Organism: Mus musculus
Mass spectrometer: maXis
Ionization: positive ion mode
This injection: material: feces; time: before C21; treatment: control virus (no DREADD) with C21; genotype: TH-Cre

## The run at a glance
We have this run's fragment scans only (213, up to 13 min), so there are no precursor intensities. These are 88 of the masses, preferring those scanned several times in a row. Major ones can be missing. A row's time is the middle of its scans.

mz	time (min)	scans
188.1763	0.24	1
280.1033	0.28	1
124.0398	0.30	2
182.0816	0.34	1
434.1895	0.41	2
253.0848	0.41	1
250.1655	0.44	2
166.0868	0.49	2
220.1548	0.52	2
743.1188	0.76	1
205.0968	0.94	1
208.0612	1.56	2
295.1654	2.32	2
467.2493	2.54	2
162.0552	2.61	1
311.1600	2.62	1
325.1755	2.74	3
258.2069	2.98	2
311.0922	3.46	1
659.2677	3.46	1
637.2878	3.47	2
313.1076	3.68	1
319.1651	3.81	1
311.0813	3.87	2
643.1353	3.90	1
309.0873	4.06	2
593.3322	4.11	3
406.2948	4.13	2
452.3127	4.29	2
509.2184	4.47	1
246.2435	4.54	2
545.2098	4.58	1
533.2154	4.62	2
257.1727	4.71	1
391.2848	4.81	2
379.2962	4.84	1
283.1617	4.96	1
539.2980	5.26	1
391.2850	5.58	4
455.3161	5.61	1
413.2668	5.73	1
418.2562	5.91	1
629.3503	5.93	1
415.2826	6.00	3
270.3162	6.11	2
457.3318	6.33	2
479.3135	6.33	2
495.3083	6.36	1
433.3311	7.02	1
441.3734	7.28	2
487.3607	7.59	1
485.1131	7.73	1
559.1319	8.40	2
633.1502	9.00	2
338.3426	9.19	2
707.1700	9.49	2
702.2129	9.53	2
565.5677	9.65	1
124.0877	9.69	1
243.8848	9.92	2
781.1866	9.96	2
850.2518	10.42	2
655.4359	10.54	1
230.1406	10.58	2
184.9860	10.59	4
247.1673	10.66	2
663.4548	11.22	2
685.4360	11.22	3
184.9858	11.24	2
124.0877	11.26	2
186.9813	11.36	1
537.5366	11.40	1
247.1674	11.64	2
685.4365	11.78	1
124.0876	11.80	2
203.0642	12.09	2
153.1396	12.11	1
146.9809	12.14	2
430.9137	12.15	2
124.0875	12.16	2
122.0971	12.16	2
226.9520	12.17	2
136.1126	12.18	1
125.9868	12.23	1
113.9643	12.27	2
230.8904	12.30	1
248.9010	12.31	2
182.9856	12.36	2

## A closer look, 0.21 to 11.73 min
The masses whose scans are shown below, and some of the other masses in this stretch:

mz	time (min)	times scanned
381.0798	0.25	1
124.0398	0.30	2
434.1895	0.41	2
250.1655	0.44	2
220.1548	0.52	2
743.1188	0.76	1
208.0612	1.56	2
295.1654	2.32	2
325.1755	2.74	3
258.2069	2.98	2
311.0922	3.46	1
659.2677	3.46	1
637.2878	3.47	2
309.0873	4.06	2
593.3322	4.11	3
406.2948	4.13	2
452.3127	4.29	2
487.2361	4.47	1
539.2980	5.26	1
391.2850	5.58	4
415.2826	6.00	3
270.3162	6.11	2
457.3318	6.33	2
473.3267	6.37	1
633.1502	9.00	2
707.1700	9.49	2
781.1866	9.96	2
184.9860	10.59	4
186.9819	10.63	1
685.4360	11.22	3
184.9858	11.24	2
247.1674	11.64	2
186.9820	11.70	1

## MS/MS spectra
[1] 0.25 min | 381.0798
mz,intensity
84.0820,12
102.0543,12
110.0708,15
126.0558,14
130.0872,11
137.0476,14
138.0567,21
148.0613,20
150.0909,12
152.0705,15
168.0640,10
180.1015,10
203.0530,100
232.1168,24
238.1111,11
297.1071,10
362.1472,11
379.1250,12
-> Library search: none. Formula: undetermined. Low-mass fragments fit 138.0567 C7H8NO2+, 84.0820 C5H10N+.

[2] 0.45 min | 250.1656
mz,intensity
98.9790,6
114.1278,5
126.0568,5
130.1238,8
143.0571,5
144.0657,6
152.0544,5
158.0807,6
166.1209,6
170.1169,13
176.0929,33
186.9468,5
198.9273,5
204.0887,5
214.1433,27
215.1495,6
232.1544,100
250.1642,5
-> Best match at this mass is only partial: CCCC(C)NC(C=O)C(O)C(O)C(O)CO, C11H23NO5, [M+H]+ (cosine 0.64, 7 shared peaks). Candidate ion formulas, none certain: C11H24NO5+ 0.82. Top candidate: [M+H]+ of C11H23NO5. Under C11H24NO5+: fragments: 232.1544 C11H22NO4+, 176.0929 C7H14NO4+, 130.1238 C7H16NO+, 114.1278 C7H16N+.

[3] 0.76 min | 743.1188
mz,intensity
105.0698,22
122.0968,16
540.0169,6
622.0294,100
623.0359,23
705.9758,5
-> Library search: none. Formula: undetermined. Low-mass fragments fit 122.0968 C8H12N+, 105.0698 C8H9+.

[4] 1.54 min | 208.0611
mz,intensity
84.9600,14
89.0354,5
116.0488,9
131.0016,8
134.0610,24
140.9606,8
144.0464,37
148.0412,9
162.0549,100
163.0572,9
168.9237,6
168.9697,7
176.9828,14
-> Best ion formula, uncertain: C10H10NO4+. This spectrum alone may not be enough to confirm it. (p = 0.80).
Structure candidates for C10H9NO4 [M+H]+, most likely first: 2-(7-hydroxy-2-oxo-1,3-dihydroindol-3-yl)acetic acid, O=C(O)CC1C(=O)Nc2c(O)cccc21 10%; 2-(6-hydroxy-2-oxo-1,3-dihydroindol-3-yl)acetic acid, O=C(O)CC1C(=O)Nc2cc(O)ccc21 3%; none of these 87%
Annotated peaks: 134.0610 C8H8NO+ (loss of C2H2O3); 148.0412 C8H6NO2+ (loss of C2H4O2); 162.0549 C9H8NO2+ (loss of CH2O2)

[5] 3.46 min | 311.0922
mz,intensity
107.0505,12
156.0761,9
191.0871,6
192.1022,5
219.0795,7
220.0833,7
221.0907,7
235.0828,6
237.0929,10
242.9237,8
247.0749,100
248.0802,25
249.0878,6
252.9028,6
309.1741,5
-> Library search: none. Formula: undetermined. Low-mass fragments fit 107.0505 C7H7O+.

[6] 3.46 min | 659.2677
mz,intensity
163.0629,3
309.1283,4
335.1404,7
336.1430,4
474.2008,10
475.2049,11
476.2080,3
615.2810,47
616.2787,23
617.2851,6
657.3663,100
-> The ion is C33H40N4NaO9+. This ion alone may not settle the call. Some main peaks are unassigned, so the spectrum may be mixed.

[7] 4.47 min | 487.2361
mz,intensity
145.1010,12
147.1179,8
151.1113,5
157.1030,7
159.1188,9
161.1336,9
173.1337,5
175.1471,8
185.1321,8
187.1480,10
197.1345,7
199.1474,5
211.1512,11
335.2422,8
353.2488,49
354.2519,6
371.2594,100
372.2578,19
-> The ion is C24H39O8S+. This ion alone may not settle the call.

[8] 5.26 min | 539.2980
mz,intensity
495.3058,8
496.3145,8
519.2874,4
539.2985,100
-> Best ion formula, uncertain: C30H44NaO7+. This scan alone may not settle the call.

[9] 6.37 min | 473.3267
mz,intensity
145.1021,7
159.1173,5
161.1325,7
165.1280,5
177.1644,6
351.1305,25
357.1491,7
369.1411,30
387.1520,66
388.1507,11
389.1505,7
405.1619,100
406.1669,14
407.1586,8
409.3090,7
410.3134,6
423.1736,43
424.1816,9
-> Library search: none. Formula: undetermined. Low-mass fragments fit 159.1173 C12H15+, 145.1021 C11H13+.

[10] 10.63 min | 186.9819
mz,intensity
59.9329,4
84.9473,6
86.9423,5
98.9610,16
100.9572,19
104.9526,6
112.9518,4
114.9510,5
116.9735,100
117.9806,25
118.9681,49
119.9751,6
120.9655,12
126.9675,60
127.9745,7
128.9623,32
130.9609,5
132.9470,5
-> Reads as inorganic or metal-containing ion. (p = 0.80)

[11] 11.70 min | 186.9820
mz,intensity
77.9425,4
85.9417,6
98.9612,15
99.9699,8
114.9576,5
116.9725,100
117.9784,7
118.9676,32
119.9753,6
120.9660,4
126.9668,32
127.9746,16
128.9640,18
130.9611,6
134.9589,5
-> Reads as inorganic or metal-containing ion. (p = 0.80)

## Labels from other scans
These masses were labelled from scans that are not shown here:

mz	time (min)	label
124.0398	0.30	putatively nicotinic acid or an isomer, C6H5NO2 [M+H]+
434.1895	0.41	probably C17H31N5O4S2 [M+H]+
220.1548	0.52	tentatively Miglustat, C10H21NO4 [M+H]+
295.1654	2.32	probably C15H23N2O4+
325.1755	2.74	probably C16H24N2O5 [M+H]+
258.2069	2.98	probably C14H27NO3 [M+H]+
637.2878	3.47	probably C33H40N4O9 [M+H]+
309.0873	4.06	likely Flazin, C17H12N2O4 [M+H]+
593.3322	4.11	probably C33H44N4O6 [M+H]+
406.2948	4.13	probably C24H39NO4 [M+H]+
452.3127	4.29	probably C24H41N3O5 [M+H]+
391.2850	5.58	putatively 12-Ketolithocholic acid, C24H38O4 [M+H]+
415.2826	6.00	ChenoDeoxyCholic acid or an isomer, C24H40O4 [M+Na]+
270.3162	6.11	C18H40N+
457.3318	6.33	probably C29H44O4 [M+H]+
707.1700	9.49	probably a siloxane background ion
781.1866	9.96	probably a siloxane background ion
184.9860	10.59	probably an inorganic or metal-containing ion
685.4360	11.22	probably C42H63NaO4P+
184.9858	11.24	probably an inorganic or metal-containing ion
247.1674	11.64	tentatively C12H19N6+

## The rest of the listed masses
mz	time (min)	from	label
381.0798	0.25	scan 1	unassigned
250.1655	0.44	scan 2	unassigned
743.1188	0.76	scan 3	unassigned
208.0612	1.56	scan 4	tentatively C10H10NO4+
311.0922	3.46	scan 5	unassigned
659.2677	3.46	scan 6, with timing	probably [M+Na]+ of the molecule that gives 637.2878 (C33H40N4O9)
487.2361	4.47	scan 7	probably C24H39O8S+
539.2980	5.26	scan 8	tentatively C30H44NaO7+
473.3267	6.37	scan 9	unassigned
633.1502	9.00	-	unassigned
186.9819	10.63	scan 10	probably an inorganic or metal-containing ion
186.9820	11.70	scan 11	probably an inorganic or metal-containing ion

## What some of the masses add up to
- At 3.47 min, 2 masses probably come from one molecule, C33H40N4O9: 637.2878 [M+H]+ and 659.2677 [M+Na]+.